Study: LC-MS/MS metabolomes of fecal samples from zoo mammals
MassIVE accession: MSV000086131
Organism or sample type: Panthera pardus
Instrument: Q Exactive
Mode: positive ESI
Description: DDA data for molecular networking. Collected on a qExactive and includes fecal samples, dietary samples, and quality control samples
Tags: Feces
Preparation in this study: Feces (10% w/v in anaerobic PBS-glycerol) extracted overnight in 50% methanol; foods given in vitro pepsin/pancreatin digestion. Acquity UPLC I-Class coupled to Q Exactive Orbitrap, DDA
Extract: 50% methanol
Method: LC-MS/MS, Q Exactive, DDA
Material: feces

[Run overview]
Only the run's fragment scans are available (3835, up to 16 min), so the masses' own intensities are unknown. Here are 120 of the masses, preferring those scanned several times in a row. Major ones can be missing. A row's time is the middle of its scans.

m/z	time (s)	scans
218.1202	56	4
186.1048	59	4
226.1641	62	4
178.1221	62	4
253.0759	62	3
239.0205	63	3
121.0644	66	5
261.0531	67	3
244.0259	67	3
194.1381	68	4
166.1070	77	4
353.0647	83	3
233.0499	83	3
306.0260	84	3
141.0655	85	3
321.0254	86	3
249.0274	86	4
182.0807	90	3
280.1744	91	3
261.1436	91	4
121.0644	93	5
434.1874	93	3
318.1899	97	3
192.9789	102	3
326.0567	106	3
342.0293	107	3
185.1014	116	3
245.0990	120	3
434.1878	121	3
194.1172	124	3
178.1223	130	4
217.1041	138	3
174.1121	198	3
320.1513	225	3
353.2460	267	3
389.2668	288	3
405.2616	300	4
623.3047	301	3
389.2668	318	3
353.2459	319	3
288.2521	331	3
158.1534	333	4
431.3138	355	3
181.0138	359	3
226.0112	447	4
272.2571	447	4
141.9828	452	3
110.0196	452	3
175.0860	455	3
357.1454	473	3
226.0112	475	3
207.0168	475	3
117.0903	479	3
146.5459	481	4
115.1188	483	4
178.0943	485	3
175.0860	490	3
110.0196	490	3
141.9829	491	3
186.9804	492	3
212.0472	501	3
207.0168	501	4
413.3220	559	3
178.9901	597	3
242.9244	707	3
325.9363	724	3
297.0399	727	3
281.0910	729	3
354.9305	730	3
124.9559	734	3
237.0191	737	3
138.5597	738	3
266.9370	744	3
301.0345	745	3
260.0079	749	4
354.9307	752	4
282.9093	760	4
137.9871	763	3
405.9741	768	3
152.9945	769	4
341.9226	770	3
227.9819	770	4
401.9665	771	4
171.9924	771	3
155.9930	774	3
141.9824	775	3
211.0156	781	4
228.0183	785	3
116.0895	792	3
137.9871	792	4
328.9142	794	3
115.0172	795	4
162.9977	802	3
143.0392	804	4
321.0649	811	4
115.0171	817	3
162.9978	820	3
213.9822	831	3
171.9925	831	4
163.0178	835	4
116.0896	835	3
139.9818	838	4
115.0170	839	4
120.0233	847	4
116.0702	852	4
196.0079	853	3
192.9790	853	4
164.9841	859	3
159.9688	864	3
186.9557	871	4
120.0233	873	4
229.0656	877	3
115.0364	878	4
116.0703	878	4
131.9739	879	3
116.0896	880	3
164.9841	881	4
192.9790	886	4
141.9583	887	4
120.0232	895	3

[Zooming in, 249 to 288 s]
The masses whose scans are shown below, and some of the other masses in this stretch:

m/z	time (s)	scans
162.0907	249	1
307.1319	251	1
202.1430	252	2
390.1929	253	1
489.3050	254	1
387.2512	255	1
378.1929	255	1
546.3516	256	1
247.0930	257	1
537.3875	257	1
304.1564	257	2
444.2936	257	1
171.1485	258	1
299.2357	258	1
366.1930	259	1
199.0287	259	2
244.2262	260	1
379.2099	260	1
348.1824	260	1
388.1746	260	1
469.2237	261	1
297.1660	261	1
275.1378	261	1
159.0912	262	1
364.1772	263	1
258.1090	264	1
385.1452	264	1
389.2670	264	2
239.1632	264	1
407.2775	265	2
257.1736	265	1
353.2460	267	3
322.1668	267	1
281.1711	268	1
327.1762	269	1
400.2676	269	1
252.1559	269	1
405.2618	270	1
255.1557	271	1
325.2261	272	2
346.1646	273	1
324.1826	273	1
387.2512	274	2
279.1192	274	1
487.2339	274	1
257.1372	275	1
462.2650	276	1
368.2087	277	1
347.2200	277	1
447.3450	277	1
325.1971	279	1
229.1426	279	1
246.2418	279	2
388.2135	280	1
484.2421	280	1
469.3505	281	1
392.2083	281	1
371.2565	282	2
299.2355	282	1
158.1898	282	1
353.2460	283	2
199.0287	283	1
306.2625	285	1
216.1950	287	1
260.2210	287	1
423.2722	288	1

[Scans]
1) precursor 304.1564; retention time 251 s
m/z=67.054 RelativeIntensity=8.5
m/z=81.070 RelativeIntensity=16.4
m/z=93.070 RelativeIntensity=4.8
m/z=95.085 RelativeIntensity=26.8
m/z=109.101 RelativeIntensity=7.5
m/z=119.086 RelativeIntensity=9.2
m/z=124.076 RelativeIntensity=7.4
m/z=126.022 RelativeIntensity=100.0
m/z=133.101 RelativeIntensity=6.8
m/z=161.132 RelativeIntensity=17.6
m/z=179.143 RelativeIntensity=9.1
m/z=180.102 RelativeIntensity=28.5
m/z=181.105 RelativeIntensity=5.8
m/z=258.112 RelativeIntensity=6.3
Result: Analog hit: FA 11:1 amide of taurine | [M+H]+ | delta +12.0000 | +C. Ion C14H26NO4S+, neutral C14H25NO4S. The scaffold is a hypothesis.
Annotated peaks: 67.054 = C5H7+; 81.070 = C6H9+; 93.070 = C7H9+; 95.085 = C7H11+; 109.101 = C8H13+; 119.086 = C9H11+; 126.022 = C2H8NO3S+; 133.101 = C10H13+; 161.132 = C12H17+; 179.143 = C12H19O+

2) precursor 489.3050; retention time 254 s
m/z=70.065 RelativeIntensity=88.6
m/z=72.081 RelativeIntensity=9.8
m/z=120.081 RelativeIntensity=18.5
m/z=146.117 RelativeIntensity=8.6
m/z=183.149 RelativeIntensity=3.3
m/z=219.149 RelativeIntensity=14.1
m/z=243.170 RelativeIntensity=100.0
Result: The ion is C26H41N4O5+. Likely class: Polypeptides.
Annotated peaks: 70.065 = C4H8N+; 72.081 = C4H10N+; 120.081 = C8H10N+; 146.117 = C7H16NO2+; 219.149 = C13H19N2O+; 243.170 = C12H23N2O3+

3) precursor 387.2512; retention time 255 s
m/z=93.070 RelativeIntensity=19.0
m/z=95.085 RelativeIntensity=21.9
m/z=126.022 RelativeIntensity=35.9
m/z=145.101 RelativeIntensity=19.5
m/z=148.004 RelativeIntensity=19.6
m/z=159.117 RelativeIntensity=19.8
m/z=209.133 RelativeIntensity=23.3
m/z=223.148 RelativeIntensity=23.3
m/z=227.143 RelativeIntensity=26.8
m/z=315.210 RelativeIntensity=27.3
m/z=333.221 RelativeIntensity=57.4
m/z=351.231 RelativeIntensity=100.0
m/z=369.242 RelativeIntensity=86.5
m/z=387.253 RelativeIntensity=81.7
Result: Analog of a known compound (CC(CCC(=O)O)C1CCC2C3C(=O)CC4CC(=O)CCC4(C)C3CCC12C); mass difference -2.0157, -H2. Ion C24H35O4+, neutral C24H34O4. Treat the relationship as a lead only.
Annotated peaks: 93.070 = C7H9+; 95.085 = C7H11+; 145.101 = C11H13+; 159.117 = C12H15+; 209.133 = C16H17+; 223.148 = C17H19+; 227.143 = C16H19O+; 315.210 = C24H27+; 333.221 = C24H29O+ loss of 3 H2O; 351.231 = C24H31O2+ loss of 2 H2O; 369.242 = C24H33O3+ loss of H2O; 387.253 = precursor

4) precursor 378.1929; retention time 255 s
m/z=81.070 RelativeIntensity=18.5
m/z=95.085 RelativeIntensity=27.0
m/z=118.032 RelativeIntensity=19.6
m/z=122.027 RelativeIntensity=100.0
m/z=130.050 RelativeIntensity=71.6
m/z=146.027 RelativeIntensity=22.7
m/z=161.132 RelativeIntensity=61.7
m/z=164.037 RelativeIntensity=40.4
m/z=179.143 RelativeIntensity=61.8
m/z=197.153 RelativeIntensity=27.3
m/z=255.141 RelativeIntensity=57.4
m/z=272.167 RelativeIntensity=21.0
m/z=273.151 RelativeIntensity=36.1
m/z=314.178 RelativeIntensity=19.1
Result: C17H32NO6S+; most likely C17H31NO6S as [M+H]+. No structure assigned. Likely class: Carboxylic acids and derivatives.
Annotated peaks: 81.070 = C6H9+; 95.085 = C7H11+; 118.032 = C4H8NOS+; 122.027 = C3H8NO2S+; 130.050 = C5H8NO3+; 146.027 = C5H8NO2S+; 161.132 = C12H17+; 164.037 = C5H10NO3S+; 179.143 = C12H19O+; 197.153 = C12H21O2+; 255.141 = C14H23O2S+; 272.167 = C14H26NO2S+; 273.151 = C14H25O3S+; 314.178 = C16H28NO3S+ loss of CH2O2 + H2O
Structure candidates for C17H31NO6S [M+H]+, most likely first: CC(=O)NC(CSC(CCCCCCCC(C)O)CC(=O)O)C(=O)O (in silico) (0.13); CC(=O)NC(CSC(CO)CCCCCCCCCC(=O)O)C(=O)O (0.09); not listed (0.78)

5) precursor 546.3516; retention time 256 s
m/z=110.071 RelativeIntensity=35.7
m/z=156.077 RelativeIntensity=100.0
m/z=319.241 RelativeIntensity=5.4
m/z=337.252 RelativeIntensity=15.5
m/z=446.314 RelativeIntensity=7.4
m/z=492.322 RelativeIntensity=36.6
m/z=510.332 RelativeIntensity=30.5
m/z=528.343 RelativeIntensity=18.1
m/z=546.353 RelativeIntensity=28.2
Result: C30H48N3O6+; most likely C30H47N3O6 as [M+H]+. No structure assigned. Likely class: Steroids and steroid derivatives.
Annotated peaks: 110.071 = C5H8N3+; 156.077 = C6H10N3O2+; 319.241 = C24H31+; 337.252 = C24H33O+; 492.322 = C30H42N3O3+ loss of 3 H2O; 510.332 = C30H44N3O4+ loss of 2 H2O; 528.343 = C30H46N3O5+ loss of H2O; 546.353 = precursor
Structure candidates for C30H47N3O6 [M+H]+, most likely first: His-CA, CC(CCC(=O)NC(Cc1cnc[nH]1)C(=O)O)C1CCC2C3C(O)CC4CC(O)CCC4(C)C3CC(O)C12C (0.14); His-bMCA, CC(CCC(=O)NC(Cc1cnc[nH]1)C(=O)O)C1CCC2C3C(O)C(O)C4CC(O)CCC4(C)C3CCC12C (in silico) (0.08); not listed (0.78)

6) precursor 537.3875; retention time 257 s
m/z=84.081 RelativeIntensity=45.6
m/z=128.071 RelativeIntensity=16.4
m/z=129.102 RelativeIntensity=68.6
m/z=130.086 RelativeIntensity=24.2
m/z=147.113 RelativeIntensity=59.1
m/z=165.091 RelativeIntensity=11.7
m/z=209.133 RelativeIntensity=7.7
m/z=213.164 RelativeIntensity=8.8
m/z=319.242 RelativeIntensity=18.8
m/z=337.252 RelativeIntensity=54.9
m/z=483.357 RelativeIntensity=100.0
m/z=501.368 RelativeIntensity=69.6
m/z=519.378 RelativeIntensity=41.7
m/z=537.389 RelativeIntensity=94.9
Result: C30H52N2O6, seen as [M+H]+. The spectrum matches Lys-CA, CC(CCC(=O)NC(CCCCN)C(=O)O)C1CCC2C3C(O)CC4CC(O)CCC4(C)C3CC(O)C12C (MSI level 2).
Annotated peaks: 84.081 = C5H10N+; 128.071 = C6H10NO2+; 129.102 = C6H13N2O+; 130.086 = C6H12NO2+; 147.113 = C6H15N2O2+; 209.133 = C16H17+; 213.164 = C16H21+; 483.357 = C30H47N2O3+ loss of 3 H2O; 501.368 = C30H49N2O4+ loss of 2 H2O; 519.378 = C30H51N2O5+ loss of H2O; 537.389 = precursor

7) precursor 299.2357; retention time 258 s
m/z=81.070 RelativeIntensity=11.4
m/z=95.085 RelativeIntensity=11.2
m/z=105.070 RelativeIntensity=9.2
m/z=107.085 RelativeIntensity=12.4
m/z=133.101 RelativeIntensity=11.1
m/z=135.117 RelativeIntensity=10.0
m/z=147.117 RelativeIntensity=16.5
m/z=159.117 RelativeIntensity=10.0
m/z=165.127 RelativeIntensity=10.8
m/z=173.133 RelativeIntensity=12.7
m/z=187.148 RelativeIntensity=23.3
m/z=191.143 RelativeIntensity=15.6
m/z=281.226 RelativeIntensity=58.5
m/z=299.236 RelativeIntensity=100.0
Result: The ion is C21H31O+. Likely class: Steroids and steroid derivatives.
Annotated peaks: 81.070 = C6H9+; 95.085 = C7H11+; 105.070 = C8H9+; 107.085 = C8H11+; 133.101 = C10H13+; 135.117 = C10H15+; 147.117 = C11H15+; 159.117 = C12H15+; 165.127 = C11H17O+; 173.133 = C13H17+; 187.148 = C14H19+; 191.143 = C13H19O+; 281.226 = C21H29+ loss of H2O; 299.236 = precursor

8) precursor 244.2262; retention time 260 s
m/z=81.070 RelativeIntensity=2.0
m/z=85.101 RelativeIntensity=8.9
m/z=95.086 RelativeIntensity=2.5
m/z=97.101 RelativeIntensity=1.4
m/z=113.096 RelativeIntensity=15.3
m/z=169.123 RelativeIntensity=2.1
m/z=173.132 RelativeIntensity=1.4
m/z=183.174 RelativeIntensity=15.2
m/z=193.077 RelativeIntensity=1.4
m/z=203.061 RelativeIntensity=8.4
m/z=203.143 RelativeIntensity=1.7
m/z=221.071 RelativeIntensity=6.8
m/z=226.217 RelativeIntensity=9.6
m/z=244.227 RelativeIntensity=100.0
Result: C14H30NO2+; most likely C14H29NO2 as [M+H]+. No structure assigned.
Annotated peaks: 81.070 = C6H9+; 85.101 = C6H13+; 95.086 = C7H11+; 97.101 = C7H13+; 113.096 = C7H13O+; 183.174 = C12H23O+ loss of C2H7NO; 226.217 = C14H28NO+ loss of H2O; 244.227 = precursor
Structure candidates for C14H29NO2 [M+H]+, most likely first: CCCCCCC(=O)CCCCCNCCO (in silico) (0.12); not listed (0.88)

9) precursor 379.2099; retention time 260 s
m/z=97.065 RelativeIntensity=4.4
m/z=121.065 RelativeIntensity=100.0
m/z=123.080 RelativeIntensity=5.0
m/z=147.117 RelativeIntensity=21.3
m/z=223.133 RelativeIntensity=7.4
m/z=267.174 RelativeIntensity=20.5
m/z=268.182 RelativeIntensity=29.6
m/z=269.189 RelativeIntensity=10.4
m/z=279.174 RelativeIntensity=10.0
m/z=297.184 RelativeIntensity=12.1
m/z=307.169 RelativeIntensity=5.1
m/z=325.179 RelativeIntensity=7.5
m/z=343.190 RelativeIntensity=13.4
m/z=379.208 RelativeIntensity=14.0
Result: C21H31O6+; most likely C21H30O6 as [M+H]+. No structure assigned. Likely class: Steroids and steroid derivatives.
Annotated peaks: 97.065 = C6H9O+; 121.065 = C8H9O+; 123.080 = C8H11O+; 147.117 = C11H15+; 223.133 = C13H19O3+; 267.174 = C19H23O+; 268.182 = C19H24O+•; 269.189 = C19H25O+; 279.174 = C20H23O+; 297.184 = C20H25O2+; 307.169 = C21H23O2+; 325.179 = C21H25O3+ loss of 3 H2O; 343.190 = C21H27O4+ loss of 2 H2O; 379.208 = precursor
Structure candidates for C21H30O6 [M+H]+, most likely first: CC12CCC(=O)C=C1CCC1C2C(O)CC2(C)C1CCC2(O)C(=O)C(O)O (0.14); 18-hydroxycortisol, CC12CCC(=O)C=C1CCC1C2C(O)CC2(CO)C1CCC2(O)C(=O)CO (0.08); CC12CCC(=O)C=C1CC(O)C1C2C(O)CC2(C)C1CCC2(O)C(=O)CO (0.05); CC12CCC(=O)C=C1CCC1C2C(O)CC23COC(O)(CO)C2(O)CCC13 (0.05); CC12CCC(=O)C=C1CCC1C2C(O)CC2(C)C(O)(C(=O)CO)CCC12O (0.04); not listed (0.64)

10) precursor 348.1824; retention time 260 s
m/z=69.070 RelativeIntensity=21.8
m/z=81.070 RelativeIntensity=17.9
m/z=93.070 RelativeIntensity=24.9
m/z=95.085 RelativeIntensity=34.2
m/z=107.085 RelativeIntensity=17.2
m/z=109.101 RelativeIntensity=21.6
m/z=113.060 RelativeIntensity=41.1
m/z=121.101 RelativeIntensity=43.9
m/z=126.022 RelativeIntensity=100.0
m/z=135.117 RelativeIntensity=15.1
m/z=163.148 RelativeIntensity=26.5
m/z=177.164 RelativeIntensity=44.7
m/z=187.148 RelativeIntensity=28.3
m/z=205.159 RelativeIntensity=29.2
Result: Tentative composition C16H30NO5S+. Another ion of the same compound would help confirm this.
Annotated peaks: 69.070 = C5H9+; 81.070 = C6H9+; 93.070 = C7H9+; 95.085 = C7H11+; 107.085 = C8H11+; 109.101 = C8H13+; 113.060 = C6H9O2+; 121.101 = C9H13+; 126.022 = C2H8NO3S+; 135.117 = C10H15+; 163.148 = C12H19+; 177.164 = C13H21+; 187.148 = C14H19+; 205.159 = C14H21O+

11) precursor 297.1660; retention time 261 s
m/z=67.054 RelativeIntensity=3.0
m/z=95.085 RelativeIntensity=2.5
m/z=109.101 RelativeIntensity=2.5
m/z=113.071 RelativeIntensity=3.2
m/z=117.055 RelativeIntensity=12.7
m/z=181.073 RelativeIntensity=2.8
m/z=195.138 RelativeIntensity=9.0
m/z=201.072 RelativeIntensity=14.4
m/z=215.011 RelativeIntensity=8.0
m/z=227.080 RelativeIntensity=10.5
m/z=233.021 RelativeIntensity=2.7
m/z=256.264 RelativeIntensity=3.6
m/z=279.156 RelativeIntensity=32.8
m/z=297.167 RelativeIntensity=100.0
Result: The ion is C14H26NaO5+. Another ion of the same compound would help confirm this.
Annotated peaks: 67.054 = C5H7+; 95.085 = C7H11+; 109.101 = C8H13+; 117.055 = C5H9O3+; 195.138 = C12H19O2+; 279.156 = C14H24NaO4+ loss of H2O; 297.167 = precursor

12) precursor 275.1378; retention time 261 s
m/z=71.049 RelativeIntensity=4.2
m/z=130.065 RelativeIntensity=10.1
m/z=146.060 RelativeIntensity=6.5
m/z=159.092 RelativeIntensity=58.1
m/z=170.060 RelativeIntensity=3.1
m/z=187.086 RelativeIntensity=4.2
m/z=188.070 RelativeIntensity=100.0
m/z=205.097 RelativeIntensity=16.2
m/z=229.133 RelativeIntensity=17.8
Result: C15H19N2O3+; most likely C15H18N2O3 as [M+H]+. No structure assigned. Likely class: Carboxylic acids and derivatives.
Annotated peaks: 71.049 = C4H7O+; 130.065 = C9H8N+; 146.060 = C9H8NO+; 159.092 = C10H11N2+; 187.086 = C11H11N2O+ loss of C4H8O2; 188.070 = C11H10NO2+ loss of C4H9NO; 205.097 = C11H13N2O2+ loss of C4H6O; 229.133 = C14H17N2O+ loss of CH2O2
Structure candidates for C15H18N2O3 [M+H]+, most likely first: 3-(1H-indol-3-yl)-2-(2-methylpropanamido)propanoic acid, CC(C)C(=O)NC(Cc1c[nH]c2ccccc12)C(=O)O (0.07); C4:0 N-Acyl Tryptophan, CCCC(=O)NC(Cc1c[nH]c2ccccc12)C(=O)O (in silico) (0.05); not listed (0.88)

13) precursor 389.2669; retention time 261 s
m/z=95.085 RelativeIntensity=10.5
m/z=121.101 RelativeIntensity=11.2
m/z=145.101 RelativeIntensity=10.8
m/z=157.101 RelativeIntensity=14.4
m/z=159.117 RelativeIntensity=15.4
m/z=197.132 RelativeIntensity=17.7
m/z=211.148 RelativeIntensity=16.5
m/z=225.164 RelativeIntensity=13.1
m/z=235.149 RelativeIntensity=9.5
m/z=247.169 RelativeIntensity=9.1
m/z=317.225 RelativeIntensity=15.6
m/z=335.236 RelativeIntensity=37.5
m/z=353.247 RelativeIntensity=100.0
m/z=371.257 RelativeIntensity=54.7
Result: The ion is C24H37O4+. Likely class: Steroids and steroid derivatives.
Annotated peaks: 95.085 = C7H11+; 121.101 = C9H13+; 145.101 = C11H13+; 157.101 = C12H13+; 159.117 = C12H15+; 197.132 = C15H17+; 211.148 = C16H19+; 225.164 = C17H21+; 247.169 = C16H23O2+; 317.225 = C24H29+; 335.236 = C24H31O+ loss of 3 H2O; 353.247 = C24H33O2+ loss of 2 H2O; 371.257 = C24H35O3+ loss of H2O

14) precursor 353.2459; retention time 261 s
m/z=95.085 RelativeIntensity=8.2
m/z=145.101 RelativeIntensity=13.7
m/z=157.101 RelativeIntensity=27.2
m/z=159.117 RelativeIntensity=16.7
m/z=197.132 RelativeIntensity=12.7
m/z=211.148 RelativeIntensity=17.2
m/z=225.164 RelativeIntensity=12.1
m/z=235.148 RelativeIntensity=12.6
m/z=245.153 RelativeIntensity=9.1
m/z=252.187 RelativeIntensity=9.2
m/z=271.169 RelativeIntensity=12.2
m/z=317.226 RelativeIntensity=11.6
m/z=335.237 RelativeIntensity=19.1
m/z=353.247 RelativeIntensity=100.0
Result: The ion is C24H33O2+. Likely class: Steroids and steroid derivatives. May be an in-source fragment.
Annotated peaks: 95.085 = C7H11+; 145.101 = C11H13+; 157.101 = C12H13+; 159.117 = C12H15+; 197.132 = C15H17+; 211.148 = C16H19+; 225.164 = C17H21+; 235.148 = C18H19+; 245.153 = C16H21O2+; 252.187 = C19H24+•; 271.169 = C18H23O2+ loss of C6H10; 317.226 = C24H29+ loss of 2 H2O; 335.237 = C24H31O+ loss of H2O; 353.247 = precursor

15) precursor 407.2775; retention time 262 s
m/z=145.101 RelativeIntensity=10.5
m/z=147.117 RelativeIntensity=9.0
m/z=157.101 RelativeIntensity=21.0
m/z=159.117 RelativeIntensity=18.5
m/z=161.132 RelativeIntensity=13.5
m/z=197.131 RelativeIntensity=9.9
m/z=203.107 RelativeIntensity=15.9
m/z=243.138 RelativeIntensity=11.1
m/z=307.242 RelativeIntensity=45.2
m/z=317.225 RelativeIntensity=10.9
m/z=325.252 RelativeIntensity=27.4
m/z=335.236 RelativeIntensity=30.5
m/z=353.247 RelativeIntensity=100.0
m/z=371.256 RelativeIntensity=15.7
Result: 3-alpha-7-beta-12-keto, CC(CCC(=O)O)C1CCC2C3C(O)CC4CC(O)CCC4(C)C3CC(=O)C12C or a close isomer (C24H38O5, [M+H]+). Likely class: Steroids and steroid derivatives.
Annotated peaks: 145.101 = C11H13+; 147.117 = C11H15+; 157.101 = C12H13+; 159.117 = C12H15+; 161.132 = C12H17+; 197.131 = C15H17+; 203.107 = C13H15O2+; 307.242 = C23H31+; 317.225 = C24H29+; 325.252 = C23H33O+; 335.236 = C24H31O+; 353.247 = C24H33O2+ loss of 3 H2O; 371.256 = C24H35O3+ loss of 2 H2O
Structure candidates for C24H38O5 [M+H]+, most likely first: 3-alpha-7-beta-12-keto, CC(CCC(=O)O)C1CCC2C3C(O)CC4CC(O)CCC4(C)C3CC(=O)C12C (0.36); not listed (0.64)

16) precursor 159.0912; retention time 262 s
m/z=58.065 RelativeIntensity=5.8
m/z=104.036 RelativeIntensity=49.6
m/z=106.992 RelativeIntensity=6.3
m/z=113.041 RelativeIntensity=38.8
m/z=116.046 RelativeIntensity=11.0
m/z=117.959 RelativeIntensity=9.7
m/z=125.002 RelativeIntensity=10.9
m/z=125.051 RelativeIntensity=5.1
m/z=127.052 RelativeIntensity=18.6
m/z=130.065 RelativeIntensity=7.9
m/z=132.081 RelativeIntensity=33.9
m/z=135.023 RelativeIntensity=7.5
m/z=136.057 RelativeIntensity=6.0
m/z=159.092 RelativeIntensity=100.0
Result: Tentative composition C10H11N2+.

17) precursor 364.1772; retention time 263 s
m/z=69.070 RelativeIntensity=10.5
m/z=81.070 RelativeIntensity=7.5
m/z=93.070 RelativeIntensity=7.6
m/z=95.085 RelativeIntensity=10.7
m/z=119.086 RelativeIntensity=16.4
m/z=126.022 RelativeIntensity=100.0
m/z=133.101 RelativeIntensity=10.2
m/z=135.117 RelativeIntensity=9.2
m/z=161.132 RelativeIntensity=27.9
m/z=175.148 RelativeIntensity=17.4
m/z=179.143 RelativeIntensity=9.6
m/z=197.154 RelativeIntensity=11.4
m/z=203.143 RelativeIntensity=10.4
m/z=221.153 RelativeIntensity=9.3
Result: Tentative composition C16H30NO6S+.
Annotated peaks: 69.070 = C5H9+; 81.070 = C6H9+; 93.070 = C7H9+; 95.085 = C7H11+; 119.086 = C9H11+; 126.022 = C2H8NO3S+; 133.101 = C10H13+; 135.117 = C10H15+; 161.132 = C12H17+; 175.148 = C13H19+; 179.143 = C12H19O+; 197.154 = C12H21O2+; 203.143 = C14H19O+; 221.153 = C14H21O2+

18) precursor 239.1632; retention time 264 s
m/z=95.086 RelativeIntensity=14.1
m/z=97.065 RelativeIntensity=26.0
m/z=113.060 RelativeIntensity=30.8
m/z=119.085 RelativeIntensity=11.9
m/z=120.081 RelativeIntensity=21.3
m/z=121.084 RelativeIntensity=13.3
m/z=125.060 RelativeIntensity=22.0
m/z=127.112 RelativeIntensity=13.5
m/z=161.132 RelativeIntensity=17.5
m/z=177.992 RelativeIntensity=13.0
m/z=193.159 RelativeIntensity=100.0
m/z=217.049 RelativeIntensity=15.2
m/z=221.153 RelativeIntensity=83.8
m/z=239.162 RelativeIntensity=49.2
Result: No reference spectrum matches. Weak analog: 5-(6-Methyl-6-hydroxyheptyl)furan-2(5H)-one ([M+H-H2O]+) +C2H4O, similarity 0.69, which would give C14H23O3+. Formula candidates: C14H23O3+ 0.97. The first would be C14H22O3 as [M+H]+. If C14H23O3+: fragments: 221.153 C14H21O2+, 193.159 C13H21O+, 161.132 C12H17+, 127.112 C8H15O+, 125.060 C7H9O2+, 119.085 C9H11+, 113.060 C6H9O2+, 97.065 C6H9O+, 95.086 C7H11+. Precursor loses H2O to 221.153, CH2O2 to 193.159.

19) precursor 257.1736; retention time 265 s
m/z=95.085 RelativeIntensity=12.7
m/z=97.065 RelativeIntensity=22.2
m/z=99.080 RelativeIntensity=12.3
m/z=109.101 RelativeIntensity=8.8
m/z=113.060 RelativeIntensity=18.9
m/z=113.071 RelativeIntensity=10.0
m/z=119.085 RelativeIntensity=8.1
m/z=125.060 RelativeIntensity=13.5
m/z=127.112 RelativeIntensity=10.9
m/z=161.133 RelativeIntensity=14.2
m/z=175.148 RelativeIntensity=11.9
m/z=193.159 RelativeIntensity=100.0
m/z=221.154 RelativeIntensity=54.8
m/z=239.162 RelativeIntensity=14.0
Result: The ion is C14H25O4+.
Annotated peaks: 95.085 = C7H11+; 97.065 = C6H9O+; 99.080 = C6H11O+; 109.101 = C8H13+; 113.060 = C6H9O2+; 119.085 = C9H11+; 125.060 = C7H9O2+; 127.112 = C8H15O+; 161.133 = C12H17+; 175.148 = C13H19+; 193.159 = C13H21O+ loss of CH2O2 + H2O; 221.154 = C14H21O2+ loss of 2 H2O

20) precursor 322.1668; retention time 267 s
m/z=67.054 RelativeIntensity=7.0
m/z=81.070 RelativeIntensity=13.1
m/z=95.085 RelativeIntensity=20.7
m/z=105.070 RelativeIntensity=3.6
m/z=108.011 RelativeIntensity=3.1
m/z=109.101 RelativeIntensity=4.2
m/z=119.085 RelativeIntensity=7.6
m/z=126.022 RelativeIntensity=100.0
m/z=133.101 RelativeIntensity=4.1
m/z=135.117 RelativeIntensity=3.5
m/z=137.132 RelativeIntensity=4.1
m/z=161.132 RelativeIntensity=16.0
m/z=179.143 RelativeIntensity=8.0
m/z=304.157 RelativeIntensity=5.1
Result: C14H28NO5S+; most likely C14H27NO5S as [M+H]+. No structure assigned. Likely class: Fatty Acyls.
Annotated peaks: 67.054 = C5H7+; 81.070 = C6H9+; 95.085 = C7H11+; 109.101 = C8H13+; 119.085 = C9H11+; 126.022 = C2H8NO3S+; 133.101 = C10H13+; 137.132 = C10H17+; 161.132 = C12H17+; 179.143 = C12H19O+; 304.157 = C14H26NO4S+ loss of H2O
Structure candidates for C14H27NO5S [M+H]+, most likely first: CC(=O)CCCCCCCCCC(=O)NCCS(=O)(=O)O (in silico) (0.17); not listed (0.83)

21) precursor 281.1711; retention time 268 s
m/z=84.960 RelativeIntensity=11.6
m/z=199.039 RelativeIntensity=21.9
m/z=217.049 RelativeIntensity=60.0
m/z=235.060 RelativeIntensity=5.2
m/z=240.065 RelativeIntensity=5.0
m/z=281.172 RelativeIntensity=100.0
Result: Tentative composition C14H26NaO4+. Another ion of the same compound would help confirm this.

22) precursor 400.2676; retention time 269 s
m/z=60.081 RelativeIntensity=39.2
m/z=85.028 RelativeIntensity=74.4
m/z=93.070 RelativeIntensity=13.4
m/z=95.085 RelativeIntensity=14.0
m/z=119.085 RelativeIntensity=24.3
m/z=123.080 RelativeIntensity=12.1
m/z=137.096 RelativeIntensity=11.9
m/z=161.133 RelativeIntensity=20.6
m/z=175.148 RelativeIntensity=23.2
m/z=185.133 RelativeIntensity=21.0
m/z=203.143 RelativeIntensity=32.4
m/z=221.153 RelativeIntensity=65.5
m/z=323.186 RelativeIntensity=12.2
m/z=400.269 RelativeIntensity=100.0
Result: acylcarnitine; CAR 14:2;O2; C21H37NO6; [M+H]+.
Annotated peaks: 60.081 = C3H10N+; 85.028 = C4H5O2+; 93.070 = C7H9+; 95.085 = C7H11+; 119.085 = C9H11+; 123.080 = C8H11O+; 137.096 = C9H13O+; 161.133 = C12H17+; 175.148 = C13H19+; 185.133 = C14H17+; 203.143 = C14H19O+; 221.153 = C14H21O2+; 323.186 = C18H27O5+; 400.269 = precursor

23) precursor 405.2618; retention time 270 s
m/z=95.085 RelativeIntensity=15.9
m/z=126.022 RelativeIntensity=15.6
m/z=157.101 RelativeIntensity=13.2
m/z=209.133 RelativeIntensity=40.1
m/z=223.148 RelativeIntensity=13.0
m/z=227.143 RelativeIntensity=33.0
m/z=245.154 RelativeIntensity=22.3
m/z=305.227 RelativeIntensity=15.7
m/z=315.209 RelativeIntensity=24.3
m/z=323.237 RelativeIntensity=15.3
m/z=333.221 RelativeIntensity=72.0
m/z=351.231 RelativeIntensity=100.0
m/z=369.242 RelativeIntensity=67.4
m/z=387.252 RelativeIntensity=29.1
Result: C24H37O5+; most likely C24H36O5 as [M+H]+. No structure assigned. Likely class: Steroids and steroid derivatives.
Annotated peaks: 95.085 = C7H11+; 157.101 = C12H13+; 209.133 = C16H17+; 227.143 = C16H19O+; 245.154 = C16H21O2+; 305.227 = C23H29+; 315.209 = C24H27+; 323.237 = C23H31O+; 333.221 = C24H29O+; 351.231 = C24H31O2+ loss of 3 H2O; 369.242 = C24H33O3+ loss of 2 H2O; 387.252 = C24H35O4+ loss of H2O
Structure candidates for C24H36O5 [M+H]+, most likely first: 12alpha-hydroxy-3,7-diketocholanic acid, CC(CCC(=O)O)C1CCC2C3C(=O)CC4CC(=O)CCC4(C)C3CC(O)C12C (0.15); 3alpha,12alpha-Dihydroxy-6-oxo-5beta-chol-7-en-24-oic Acid, CC(CCC(=O)O)C1CCC2C3=CC(=O)C4CC(O)CCC4(C)C3CC(O)C21C (0.09); 6,7-diketolithocholic acid, CC(CCC(=O)O)C1CCC2C3C(=O)C(=O)C4CC(O)CCC4(C)C3CCC12C (0.04); 3alpha-Hydroxy-1,7-dioxo-5beta-cholan-24-oic Acid, CC(CCC(=O)O)C1CCC2C3C(=O)CC4CC(O)CC(=O)C4(C)C3CCC12C (0.04); 2beta,3beta-Dihydroxy-6-oxo-5alpha-chol-7-en-24-oic acid, CC(CCC(=O)O)C1CCC2C3=CC(=O)C4CC(O)C(O)CC4(C)C3CCC21C (0.03); not listed (0.65)

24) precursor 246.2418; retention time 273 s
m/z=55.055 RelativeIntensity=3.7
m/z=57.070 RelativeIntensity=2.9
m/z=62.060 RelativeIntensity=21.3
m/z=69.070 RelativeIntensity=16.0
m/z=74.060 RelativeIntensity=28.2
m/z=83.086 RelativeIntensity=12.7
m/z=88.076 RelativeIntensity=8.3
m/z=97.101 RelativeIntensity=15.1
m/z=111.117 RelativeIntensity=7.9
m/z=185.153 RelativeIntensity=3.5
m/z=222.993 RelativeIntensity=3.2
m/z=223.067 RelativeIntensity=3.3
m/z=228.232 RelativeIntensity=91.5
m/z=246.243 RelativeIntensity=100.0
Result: Level 3: related to the [M+H]+ ion of N-(10-hydroxy-10-methylundecyl)acetamide, CC(=O)NCCCCCCCCCC(C)(C)O, with +H2 (+2.0157 Da). Likely C14H31NO2, observed as [M+H]+. The scaffold is a hypothesis.
Annotated peaks: 55.055 = C4H7+; 57.070 = C4H9+; 62.060 = C2H8NO+; 69.070 = C5H9+; 74.060 = C3H8NO+; 83.086 = C6H11+; 97.101 = C7H13+; 111.117 = C8H15+; 228.232 = C14H30NO+ loss of H2O; 246.243 = precursor

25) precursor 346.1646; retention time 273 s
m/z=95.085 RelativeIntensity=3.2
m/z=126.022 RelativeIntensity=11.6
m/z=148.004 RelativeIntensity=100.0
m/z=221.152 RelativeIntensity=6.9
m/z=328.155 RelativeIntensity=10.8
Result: C14H29NNaO5S+; most likely C14H29NO5S as [M+Na]+. No structure assigned. Likely class: Fatty Acyls.
Annotated peaks: 126.022 = C2H8NO3S+; 148.004 = C2H7NNaO3S+; 221.152 = C12H22NaO2+; 328.155 = C14H27NNaO4S+ loss of H2O
Structure candidates for C14H29NO5S [M+Na]+, most likely first: O=C(CCCCCCCCCCCO)NCCS(=O)(=O)O (in silico) (0.07); CC(O)CCCCCCCCCC(=O)NCCS(=O)(=O)O (in silico) (0.06); CCCCCCCCCC(O)CC(=O)NCCS(=O)(=O)O (in silico) (0.03); not listed (0.84)

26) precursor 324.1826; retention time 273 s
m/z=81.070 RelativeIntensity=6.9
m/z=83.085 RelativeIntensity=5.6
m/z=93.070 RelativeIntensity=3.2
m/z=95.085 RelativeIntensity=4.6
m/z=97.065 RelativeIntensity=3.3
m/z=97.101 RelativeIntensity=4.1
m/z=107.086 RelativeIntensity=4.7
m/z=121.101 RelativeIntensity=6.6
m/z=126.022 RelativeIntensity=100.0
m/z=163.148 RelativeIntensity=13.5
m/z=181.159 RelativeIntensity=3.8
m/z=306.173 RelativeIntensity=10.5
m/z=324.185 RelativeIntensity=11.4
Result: Appears at about the same time as scan 25, and the two masses fit one molecule, C14H29NO5S, as [M+Na]+ there and [M+H]+ here. The ion is then C14H30NO5S+.
Annotated peaks: 81.070 = C6H9+; 83.085 = C6H11+; 95.085 = C7H11+; 97.101 = C7H13+; 107.086 = C8H11+; 121.101 = C9H13+; 126.022 = C2H8NO3S+; 163.148 = C12H19+; 306.173 = C14H28NO4S+ loss of H2O; 324.185 = precursor

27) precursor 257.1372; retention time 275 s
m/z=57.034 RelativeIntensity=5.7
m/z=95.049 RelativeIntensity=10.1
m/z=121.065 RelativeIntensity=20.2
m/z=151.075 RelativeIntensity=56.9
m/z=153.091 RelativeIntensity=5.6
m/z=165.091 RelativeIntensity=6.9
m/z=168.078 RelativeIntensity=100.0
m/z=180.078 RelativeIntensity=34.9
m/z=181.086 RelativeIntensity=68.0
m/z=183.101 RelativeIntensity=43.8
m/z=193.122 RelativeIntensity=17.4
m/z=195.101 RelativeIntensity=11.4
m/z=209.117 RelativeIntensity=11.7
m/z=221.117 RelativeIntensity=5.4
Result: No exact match. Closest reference: Guaifenesin, COc1ccccc1OCC(O)CO ([M+H]+ 199.0965), shifted by +58.0419 (+C3H6O). Likely C13H20O5, observed as [M+H]+. The scaffold is a hypothesis.
Annotated peaks: 57.034 = C3H5O+; 95.049 = C6H7O+; 121.065 = C8H9O+; 151.075 = C9H11O2+; 153.091 = C9H13O2+; 165.091 = C10H13O2+ loss of C3H8O3; 168.078 = C9H12O3+•; 180.078 = C10H12O3+•; 181.086 = C10H13O3+ loss of C3H8O2; 183.101 = C10H15O3+ loss of C3H6O2; 193.122 = C12H17O2+ loss of CH2O2 + H2O; 195.101 = C11H15O3+ loss of C2H6O2; 209.117 = C12H17O3+ loss of CH4O2; 221.117 = C13H17O3+ loss of 2 H2O

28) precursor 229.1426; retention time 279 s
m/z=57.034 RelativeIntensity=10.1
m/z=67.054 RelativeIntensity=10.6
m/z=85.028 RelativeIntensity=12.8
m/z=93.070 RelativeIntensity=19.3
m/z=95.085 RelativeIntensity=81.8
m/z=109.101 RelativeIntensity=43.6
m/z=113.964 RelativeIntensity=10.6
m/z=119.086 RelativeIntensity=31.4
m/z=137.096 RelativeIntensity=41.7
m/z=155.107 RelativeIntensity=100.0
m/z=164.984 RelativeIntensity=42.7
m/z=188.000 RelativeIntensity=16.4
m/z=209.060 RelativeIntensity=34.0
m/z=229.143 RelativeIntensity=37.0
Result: C12H21O4+; most likely C12H20O4 as [M+H]+. No structure assigned.
Annotated peaks: 57.034 = C3H5O+; 67.054 = C5H7+; 85.028 = C4H5O2+; 93.070 = C7H9+; 95.085 = C7H11+; 109.101 = C8H13+; 119.086 = C9H11+; 137.096 = C9H13O+ loss of C3H8O3; 155.107 = C9H15O2+ loss of C3H6O2; 229.143 = precursor

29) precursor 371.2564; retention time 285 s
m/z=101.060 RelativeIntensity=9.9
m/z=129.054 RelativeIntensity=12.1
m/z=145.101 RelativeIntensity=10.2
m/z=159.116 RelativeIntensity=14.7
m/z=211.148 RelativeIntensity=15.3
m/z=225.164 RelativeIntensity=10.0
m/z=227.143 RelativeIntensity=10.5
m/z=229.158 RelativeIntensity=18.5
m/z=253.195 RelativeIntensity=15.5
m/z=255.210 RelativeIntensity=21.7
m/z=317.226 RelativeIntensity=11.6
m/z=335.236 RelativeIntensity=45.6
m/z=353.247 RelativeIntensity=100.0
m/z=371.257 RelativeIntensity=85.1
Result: The ion is C24H35O3+. Likely class: Steroids and steroid derivatives.
Annotated peaks: 101.060 = C5H9O2+; 129.054 = C6H9O3+; 145.101 = C11H13+; 159.116 = C12H15+; 211.148 = C16H19+; 225.164 = C17H21+; 227.143 = C16H19O+; 229.158 = C16H21O+; 253.195 = C19H25+; 255.210 = C19H27+; 317.226 = C24H29+ loss of 3 H2O; 335.236 = C24H31O+ loss of 2 H2O; 353.247 = C24H33O2+ loss of H2O; 371.257 = precursor

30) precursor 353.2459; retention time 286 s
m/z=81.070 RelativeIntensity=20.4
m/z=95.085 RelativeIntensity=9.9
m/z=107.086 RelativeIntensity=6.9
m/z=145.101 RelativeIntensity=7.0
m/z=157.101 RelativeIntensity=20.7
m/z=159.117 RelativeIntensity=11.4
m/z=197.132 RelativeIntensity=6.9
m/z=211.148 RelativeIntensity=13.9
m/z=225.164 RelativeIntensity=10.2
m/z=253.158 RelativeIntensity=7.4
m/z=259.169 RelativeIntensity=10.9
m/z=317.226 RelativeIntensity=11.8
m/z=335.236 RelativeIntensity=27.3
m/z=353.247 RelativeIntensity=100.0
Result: The ion is C24H33O2+. Likely class: Steroids and steroid derivatives. May be an in-source fragment.
Annotated peaks: 81.070 = C6H9+; 95.085 = C7H11+; 107.086 = C8H11+; 145.101 = C11H13+; 157.101 = C12H13+; 159.117 = C12H15+; 197.132 = C15H17+; 211.148 = C16H19+; 225.164 = C17H21+; 253.158 = C18H21O+; 259.169 = C17H23O2+ loss of C7H10; 317.226 = C24H29+ loss of 2 H2O; 335.236 = C24H31O+ loss of H2O; 353.247 = precursor

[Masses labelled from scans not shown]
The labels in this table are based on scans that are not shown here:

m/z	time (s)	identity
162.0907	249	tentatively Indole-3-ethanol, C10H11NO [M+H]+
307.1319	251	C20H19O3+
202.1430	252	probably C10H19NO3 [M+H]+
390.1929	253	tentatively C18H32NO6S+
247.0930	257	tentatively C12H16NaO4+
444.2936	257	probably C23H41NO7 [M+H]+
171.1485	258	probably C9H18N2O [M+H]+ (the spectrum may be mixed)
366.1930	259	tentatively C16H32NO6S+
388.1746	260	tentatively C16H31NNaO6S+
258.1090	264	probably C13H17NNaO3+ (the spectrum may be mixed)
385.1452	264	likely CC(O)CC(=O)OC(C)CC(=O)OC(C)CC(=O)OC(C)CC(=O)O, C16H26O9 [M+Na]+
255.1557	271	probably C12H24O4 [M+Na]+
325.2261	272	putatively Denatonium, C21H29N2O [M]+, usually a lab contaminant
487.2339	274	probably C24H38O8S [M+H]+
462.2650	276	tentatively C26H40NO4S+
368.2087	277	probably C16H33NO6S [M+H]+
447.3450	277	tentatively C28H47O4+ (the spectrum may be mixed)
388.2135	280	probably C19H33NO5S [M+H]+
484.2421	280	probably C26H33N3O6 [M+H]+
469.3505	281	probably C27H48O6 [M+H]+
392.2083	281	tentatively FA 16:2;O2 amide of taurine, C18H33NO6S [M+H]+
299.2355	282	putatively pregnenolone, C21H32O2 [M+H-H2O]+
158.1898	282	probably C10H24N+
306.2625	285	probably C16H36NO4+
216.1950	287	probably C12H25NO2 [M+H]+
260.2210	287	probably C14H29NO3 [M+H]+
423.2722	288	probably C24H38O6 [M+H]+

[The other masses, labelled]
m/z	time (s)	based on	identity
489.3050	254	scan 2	C26H41N4O5+
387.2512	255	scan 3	C24H35O4+
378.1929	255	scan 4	probably C17H31NO6S [M+H]+
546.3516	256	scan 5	probably C30H47N3O6 [M+H]+
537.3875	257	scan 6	putatively Lys-CA, C30H52N2O6 [M+H]+
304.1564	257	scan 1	probably C14H25NO4S [M+H]+
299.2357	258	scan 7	C21H31O+
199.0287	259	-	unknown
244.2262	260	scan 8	probably C14H29NO2 [M+H]+
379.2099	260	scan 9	probably C21H30O6 [M+H]+
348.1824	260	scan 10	tentatively C16H30NO5S+
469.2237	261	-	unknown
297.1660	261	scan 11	probably C14H26NaO5+
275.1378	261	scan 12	probably C15H18N2O3 [M+H]+
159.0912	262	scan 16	tentatively C10H11N2+
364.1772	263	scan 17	tentatively C16H30NO6S+
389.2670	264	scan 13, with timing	probably [M+H-H2O]+ of the molecule that gives 407.2775 (3-alpha-7-beta-12-keto or an isomer)
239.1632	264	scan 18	unknown
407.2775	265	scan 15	3-alpha-7-beta-12-keto or an isomer, C24H38O5 [M+H]+
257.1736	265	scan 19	C14H25O4+
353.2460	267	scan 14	C24H33O2+
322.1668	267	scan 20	probably C14H27NO5S [M+H]+
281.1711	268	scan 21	tentatively C14H26NaO4+
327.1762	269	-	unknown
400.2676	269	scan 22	CAR 14:2;O2, C21H37NO6 [M+H]+
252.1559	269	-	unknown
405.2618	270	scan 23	probably C24H36O5 [M+H]+
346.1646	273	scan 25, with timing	probably [M+Na]+ of the molecule that gives 324.1826 (C14H29NO5S)
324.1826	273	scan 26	probably C14H29NO5S [M+H]+
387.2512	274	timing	probably [M+H-H2O]+ of the molecule that gives 405.2618 (C24H36O5)
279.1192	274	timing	probably [M+Na]+ of the molecule that gives 257.1372 (C13H20O5)
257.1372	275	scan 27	probably C13H20O5 [M+H]+
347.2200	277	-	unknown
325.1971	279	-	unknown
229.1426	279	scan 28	probably C12H20O4 [M+H]+
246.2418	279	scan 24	probably C14H31NO2 [M+H]+
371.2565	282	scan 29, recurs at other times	C24H35O3+ (perhaps background, or a peak's tail)
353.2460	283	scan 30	C24H33O2+
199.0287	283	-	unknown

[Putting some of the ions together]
- At 265 s, 2 masses probably come from one molecule, 3-alpha-7-beta-12-keto or an isomer (C24H38O5): 407.2775 [M+H]+ and 389.2670 [M+H-H2O]+.
- At 270 s, 2 masses probably come from one molecule, C24H36O5: 405.2618 [M+H]+ and 387.2512 [M+H-H2O]+.
- At 273 s, 2 masses probably come from one molecule, C14H29NO5S: 324.1826 [M+H]+ and 346.1646 [M+Na]+.
- At 275 s, 2 masses probably come from one molecule, C13H20O5: 257.1372 [M+H]+ and 279.1192 [M+Na]+.